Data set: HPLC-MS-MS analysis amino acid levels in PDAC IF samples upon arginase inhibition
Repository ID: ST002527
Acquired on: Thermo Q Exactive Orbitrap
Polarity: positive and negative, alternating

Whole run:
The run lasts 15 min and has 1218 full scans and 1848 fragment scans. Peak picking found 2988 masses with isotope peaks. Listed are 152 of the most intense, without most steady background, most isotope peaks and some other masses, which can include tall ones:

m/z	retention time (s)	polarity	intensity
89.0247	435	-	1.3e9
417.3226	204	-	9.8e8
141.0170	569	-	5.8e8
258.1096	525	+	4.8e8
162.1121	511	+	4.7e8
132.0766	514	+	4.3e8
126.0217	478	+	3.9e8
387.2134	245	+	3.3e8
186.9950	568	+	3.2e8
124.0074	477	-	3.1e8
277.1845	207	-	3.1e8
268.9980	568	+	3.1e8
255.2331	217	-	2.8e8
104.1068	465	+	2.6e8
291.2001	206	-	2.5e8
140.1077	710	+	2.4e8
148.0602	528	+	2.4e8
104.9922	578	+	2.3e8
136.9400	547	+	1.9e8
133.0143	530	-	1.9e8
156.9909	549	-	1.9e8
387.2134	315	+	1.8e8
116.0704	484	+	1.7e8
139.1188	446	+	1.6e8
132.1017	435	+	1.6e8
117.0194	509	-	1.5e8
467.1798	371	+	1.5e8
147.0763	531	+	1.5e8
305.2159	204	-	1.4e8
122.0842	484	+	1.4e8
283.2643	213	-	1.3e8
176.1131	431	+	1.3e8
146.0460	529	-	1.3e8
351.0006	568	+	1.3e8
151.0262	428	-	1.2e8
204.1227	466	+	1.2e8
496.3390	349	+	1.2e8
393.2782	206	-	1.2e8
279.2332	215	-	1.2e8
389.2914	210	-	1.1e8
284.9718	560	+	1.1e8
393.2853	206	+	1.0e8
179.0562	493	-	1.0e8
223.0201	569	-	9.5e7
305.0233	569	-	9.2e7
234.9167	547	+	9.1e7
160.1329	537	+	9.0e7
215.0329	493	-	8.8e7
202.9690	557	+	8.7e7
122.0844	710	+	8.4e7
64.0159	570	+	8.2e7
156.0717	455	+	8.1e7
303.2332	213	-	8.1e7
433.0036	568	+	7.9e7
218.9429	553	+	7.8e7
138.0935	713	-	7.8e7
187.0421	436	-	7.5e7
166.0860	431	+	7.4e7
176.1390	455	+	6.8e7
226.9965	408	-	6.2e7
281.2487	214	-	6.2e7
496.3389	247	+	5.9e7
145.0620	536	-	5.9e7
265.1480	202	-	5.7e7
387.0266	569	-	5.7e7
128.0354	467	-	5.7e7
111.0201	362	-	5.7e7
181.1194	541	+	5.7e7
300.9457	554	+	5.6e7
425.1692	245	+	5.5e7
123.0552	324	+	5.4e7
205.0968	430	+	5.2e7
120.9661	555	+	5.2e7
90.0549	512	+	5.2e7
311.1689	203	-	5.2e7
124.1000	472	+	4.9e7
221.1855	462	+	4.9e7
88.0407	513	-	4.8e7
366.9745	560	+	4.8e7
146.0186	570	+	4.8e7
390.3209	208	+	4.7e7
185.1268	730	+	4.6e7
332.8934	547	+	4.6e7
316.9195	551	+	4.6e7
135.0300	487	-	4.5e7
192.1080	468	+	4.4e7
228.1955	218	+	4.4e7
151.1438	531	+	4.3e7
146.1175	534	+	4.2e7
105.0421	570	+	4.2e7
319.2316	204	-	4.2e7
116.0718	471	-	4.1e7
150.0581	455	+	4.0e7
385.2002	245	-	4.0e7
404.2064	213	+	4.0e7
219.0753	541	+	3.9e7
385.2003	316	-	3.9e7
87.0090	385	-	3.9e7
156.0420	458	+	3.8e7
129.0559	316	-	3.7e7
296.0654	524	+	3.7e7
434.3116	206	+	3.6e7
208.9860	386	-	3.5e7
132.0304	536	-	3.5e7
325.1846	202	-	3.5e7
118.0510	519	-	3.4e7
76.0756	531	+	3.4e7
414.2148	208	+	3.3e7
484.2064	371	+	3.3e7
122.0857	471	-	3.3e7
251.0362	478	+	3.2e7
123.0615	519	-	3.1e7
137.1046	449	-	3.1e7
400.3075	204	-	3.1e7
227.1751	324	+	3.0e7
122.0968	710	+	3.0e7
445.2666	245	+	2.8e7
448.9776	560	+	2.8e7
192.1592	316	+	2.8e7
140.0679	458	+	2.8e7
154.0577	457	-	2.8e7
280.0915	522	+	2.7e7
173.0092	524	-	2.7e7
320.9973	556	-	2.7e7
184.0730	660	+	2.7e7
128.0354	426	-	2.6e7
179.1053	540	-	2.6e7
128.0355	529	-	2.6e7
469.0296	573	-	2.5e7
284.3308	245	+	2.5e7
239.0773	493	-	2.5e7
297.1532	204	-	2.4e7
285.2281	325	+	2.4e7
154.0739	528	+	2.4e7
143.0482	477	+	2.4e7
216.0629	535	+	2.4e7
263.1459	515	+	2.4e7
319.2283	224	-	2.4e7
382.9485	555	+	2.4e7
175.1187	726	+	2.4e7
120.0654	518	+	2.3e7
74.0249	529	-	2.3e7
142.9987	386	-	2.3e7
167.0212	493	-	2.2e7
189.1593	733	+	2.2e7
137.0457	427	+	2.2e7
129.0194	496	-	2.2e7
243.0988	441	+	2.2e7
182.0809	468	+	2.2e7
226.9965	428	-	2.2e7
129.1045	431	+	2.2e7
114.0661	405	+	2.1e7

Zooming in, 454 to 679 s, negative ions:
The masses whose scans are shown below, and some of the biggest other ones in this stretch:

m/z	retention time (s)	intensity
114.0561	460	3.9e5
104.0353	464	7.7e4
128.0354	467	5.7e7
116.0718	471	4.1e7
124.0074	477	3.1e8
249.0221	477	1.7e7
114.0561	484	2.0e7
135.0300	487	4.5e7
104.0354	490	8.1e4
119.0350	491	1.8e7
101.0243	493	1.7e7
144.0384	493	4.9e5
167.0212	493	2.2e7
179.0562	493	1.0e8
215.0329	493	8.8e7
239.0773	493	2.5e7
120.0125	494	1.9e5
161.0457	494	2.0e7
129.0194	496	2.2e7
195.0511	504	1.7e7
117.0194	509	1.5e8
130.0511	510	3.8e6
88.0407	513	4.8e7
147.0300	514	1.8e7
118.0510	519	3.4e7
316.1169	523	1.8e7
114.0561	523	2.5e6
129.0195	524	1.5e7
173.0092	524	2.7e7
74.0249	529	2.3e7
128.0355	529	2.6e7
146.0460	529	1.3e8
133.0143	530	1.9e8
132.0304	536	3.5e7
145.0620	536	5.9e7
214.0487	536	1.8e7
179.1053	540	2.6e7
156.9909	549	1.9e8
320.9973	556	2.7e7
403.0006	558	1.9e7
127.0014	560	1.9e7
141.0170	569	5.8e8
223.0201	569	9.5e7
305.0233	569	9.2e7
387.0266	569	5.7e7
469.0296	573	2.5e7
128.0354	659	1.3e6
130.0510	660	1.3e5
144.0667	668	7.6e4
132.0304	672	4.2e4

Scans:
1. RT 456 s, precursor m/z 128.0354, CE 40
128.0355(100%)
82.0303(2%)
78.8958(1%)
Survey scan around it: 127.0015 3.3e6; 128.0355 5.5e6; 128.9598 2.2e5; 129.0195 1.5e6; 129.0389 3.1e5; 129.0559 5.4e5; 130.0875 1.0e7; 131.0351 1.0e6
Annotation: Composition C5H6NO3-; not identified further. This scan alone may not settle the call.
Peak formulas, by exact mass: 82.0303: C4H4NO-; 128.0355: precursor

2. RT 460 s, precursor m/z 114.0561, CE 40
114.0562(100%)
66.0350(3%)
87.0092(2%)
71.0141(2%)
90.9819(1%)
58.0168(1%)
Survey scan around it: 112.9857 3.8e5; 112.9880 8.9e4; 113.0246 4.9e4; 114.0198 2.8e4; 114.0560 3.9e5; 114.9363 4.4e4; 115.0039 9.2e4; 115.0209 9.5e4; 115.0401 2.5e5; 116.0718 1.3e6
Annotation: Ion formula probably C5H8NO2-.

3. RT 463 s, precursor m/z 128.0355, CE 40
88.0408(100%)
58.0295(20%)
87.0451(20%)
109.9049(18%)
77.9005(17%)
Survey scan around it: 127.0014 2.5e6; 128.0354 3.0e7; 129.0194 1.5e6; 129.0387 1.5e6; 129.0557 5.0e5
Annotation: Ion formula probably C5H6NO3-.
Peak formulas, by exact mass: 58.0295: C2H4NO-

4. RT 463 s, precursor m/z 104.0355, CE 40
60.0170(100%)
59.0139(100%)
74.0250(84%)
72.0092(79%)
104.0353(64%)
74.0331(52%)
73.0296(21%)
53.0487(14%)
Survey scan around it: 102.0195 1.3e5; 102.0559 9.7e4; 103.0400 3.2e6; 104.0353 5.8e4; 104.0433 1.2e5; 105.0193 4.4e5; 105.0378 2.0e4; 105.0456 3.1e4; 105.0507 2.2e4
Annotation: Precursor loses CH2O to 74.0250, CH4O to 72.0092, CH3NO to 59.0139. Fragments with one fitting formula: 74.0250 C2H4NO2-, 73.0296 C3H5O2-, 72.0092 C2H2NO2-, 59.0139 C2H3O2-. No formula scored well. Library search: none. The spectrum may be mixed.

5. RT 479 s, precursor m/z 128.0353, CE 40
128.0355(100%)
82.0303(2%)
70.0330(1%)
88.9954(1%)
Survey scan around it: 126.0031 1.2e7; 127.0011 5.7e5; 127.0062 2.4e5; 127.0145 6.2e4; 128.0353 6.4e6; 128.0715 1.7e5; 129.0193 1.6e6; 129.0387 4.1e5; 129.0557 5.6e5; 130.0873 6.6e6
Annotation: Ion formula probably C5H6NO3-.

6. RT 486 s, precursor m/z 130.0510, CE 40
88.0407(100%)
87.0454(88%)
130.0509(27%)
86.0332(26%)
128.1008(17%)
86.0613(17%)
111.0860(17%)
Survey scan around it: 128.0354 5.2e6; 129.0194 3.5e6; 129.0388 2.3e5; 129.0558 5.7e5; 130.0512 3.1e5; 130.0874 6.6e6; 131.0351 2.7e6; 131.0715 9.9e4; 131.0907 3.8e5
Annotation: Ion formula probably C5H8NO3-. The spectrum may be mixed.
Peak formulas, by exact mass: 86.0613: C4H8NO-; 87.0454: C4H7O2-; 88.0407: C3H6NO2-; 130.0509: precursor

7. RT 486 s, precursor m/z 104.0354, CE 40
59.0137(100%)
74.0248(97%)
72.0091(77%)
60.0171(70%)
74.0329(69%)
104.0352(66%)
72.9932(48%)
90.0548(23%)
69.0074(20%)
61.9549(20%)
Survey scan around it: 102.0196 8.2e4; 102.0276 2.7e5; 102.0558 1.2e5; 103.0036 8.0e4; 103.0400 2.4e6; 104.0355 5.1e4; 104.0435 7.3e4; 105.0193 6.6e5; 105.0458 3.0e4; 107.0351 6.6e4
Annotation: Precursor loses CH2O to 74.0248, CH5N to 72.9932, CH4O to 72.0091, CH3NO to 59.0137. Fragments with one fitting formula: 74.0248 C2H4NO2-, 72.9932 C2HO3-, 72.0091 C2H2NO2-, 59.0137 C2H3O2-. Formula candidates: C3H6NO3- 0.48. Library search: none. The spectrum may be mixed.

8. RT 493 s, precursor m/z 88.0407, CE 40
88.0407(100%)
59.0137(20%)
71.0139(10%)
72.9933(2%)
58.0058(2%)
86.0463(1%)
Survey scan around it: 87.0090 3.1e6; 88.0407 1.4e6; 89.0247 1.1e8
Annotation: Ion C3H6NO2-, likely [M-H]- of C3H7NO2; structure open.
Peak formulas, by exact mass: 59.0137: C2H3O2-; 71.0139: C3H3O2-; 88.0407: precursor
Candidates for C3H7NO2 [M-H]-, with the chance of each: Alanine, CC(N)C(=O)O, p=41%; beta-Alanine, NCCC(=O)O, p=7%; none of these, p=52%

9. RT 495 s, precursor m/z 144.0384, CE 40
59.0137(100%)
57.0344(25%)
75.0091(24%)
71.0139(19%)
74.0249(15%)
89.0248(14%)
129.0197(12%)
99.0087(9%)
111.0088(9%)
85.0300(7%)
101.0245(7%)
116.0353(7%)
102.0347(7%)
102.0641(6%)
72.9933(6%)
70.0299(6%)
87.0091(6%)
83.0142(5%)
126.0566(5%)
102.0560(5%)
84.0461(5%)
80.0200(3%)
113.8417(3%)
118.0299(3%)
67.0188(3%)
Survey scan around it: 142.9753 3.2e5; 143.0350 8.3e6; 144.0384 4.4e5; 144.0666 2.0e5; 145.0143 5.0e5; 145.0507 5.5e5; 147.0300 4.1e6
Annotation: Fragments with one fitting formula: 75.0091 C2H3O3-, 74.0249 C2H4NO2-. No formula scored well. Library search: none.

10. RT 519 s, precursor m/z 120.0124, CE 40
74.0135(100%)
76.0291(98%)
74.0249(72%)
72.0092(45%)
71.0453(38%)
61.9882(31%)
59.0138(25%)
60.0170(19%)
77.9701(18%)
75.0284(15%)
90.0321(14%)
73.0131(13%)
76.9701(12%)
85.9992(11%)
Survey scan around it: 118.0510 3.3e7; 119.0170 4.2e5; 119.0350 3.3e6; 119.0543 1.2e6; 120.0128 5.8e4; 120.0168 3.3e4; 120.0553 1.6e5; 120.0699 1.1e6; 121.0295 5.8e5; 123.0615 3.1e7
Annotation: Composition C3H6NO2S-; not identified further. The spectrum may be mixed.

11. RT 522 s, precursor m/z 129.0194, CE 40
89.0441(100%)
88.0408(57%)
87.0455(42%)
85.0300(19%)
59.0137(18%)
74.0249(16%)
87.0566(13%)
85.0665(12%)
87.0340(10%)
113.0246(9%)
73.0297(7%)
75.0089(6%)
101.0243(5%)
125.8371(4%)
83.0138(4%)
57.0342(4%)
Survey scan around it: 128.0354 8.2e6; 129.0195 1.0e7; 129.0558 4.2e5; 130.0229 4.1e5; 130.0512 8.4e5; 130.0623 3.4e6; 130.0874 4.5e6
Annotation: Ion C5H5O4-, likely [M-H]- of C5H6O4; structure open. Some main peaks are unassigned, so the spectrum may be mixed.

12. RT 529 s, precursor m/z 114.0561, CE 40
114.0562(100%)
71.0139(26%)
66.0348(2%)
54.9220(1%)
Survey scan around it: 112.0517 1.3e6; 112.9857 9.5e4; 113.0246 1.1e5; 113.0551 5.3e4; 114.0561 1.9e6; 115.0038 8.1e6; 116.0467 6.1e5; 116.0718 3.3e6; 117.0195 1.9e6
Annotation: Ion C5H8NO2-, likely [M-H]- of C5H9NO2; structure open.
Peak formulas, by exact mass: 66.0348: C4H4N-; 71.0139: C3H3O2-; 114.0562: precursor

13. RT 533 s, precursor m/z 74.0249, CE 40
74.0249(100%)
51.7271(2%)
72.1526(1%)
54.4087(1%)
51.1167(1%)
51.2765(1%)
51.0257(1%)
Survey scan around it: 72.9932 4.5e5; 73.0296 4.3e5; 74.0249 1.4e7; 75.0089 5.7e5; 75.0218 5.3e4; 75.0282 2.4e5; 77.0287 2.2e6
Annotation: Composition C2H4NO2-; not identified further. Possibly formed in the source.

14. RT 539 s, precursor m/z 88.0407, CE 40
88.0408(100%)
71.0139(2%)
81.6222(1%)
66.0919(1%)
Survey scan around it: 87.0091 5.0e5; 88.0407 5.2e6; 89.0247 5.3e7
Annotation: Ion formula probably C3H6NO2-.

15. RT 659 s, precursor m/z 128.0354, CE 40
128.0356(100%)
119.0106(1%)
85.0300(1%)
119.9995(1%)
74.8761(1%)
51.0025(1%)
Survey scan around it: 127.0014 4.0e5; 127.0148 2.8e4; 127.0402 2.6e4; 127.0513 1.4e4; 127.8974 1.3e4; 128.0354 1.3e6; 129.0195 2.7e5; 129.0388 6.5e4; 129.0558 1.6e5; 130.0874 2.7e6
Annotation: Ion formula probably C5H6NO3-.

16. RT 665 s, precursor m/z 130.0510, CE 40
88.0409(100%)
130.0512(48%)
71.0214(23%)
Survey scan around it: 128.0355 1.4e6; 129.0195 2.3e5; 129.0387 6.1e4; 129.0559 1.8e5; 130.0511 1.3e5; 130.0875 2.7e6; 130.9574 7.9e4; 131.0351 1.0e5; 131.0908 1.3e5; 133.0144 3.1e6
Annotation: Composition C5H8NO3-; not identified further. Class: Carboxylic acids and derivatives. This scan alone may not settle the call. The spectrum may be mixed.
Peak formulas, by exact mass: 88.0409: C3H6NO2-; 130.0512: precursor

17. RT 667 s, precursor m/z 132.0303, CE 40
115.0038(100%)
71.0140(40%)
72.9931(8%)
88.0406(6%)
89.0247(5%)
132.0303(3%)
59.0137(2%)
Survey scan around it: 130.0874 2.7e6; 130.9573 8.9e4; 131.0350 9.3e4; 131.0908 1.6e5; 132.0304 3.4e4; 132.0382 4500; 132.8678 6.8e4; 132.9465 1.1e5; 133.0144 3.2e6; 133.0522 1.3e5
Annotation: Precursor loses NH3 to 115.0038. Fragments with one fitting formula: 115.0038 C4H3O4-, 89.0247 C3H5O3-, 88.0406 C3H6NO2-, 72.9931 C2HO3-, 71.0140 C3H3O2-. No formula scored well. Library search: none.

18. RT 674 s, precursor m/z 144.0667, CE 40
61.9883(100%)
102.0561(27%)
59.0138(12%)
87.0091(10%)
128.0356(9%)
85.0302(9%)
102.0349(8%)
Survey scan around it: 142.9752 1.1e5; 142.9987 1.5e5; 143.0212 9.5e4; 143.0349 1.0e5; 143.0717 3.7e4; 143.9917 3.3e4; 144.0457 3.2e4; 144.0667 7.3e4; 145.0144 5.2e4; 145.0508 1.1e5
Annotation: Ion formula probably C6H10NO3-. The spectrum may be mixed.
Peak formulas, by exact mass: 59.0138: C2H3O2-; 85.0302: C4H5O2-; 87.0091: C3H3O3-; 102.0561: C4H8NO2-; 128.0356: C5H6NO3-

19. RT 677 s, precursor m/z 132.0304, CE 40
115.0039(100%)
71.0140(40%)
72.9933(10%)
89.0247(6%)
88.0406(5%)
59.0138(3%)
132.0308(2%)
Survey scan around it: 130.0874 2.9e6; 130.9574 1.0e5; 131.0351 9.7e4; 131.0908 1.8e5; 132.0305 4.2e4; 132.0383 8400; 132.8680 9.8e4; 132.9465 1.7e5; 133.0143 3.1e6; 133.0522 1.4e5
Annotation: Precursor loses NH3 to 115.0039. Fragments with one fitting formula: 115.0039 C4H3O4-, 89.0247 C3H5O3-, 88.0406 C3H6NO2-, 72.9933 C2HO3-, 71.0140 C3H3O2-. No formula scored well. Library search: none. The spectrum may be mixed.

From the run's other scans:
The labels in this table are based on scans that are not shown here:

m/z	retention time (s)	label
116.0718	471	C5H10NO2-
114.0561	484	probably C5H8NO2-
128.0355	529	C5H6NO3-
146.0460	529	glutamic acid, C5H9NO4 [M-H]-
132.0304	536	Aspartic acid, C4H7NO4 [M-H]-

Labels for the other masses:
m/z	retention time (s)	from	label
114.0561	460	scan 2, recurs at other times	tentatively C5H8NO2- (perhaps background, or a peak's tail)
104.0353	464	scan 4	unknown
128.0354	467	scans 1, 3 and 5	probably C5H6NO3-
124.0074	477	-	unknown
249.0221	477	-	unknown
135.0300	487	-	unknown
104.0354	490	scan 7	unknown
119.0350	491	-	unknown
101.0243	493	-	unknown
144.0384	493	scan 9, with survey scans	probably an isotope peak of 143.0351
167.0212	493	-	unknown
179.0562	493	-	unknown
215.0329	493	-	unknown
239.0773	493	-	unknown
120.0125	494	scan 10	probably C3H6NO2S- (the spectrum may be mixed)
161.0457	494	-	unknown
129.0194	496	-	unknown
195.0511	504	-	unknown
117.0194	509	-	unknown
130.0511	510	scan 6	tentatively C5H8NO3- (the spectrum may be mixed)
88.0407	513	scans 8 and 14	probably C3H7NO2 [M-H]-
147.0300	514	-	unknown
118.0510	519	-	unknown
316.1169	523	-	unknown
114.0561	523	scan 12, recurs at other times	probably C5H9NO2 [M-H]- (perhaps background, or a peak's tail)
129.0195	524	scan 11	probably C5H6O4 [M-H]- (the spectrum may be mixed)
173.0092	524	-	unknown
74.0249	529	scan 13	probably C2H4NO2-
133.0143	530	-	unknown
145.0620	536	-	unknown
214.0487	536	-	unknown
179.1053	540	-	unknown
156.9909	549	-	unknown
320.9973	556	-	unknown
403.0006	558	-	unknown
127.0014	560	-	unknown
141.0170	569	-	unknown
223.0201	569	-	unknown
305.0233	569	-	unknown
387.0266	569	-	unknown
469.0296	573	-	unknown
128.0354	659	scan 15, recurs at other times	tentatively C5H6NO3- (perhaps background, or a peak's tail)
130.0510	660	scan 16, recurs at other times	probably C5H8NO3- (the spectrum may be mixed) (perhaps background, or a peak's tail)
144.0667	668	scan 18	tentatively C6H10NO3- (the spectrum may be mixed)
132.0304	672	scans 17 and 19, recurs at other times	unknown (perhaps background, or a peak's tail)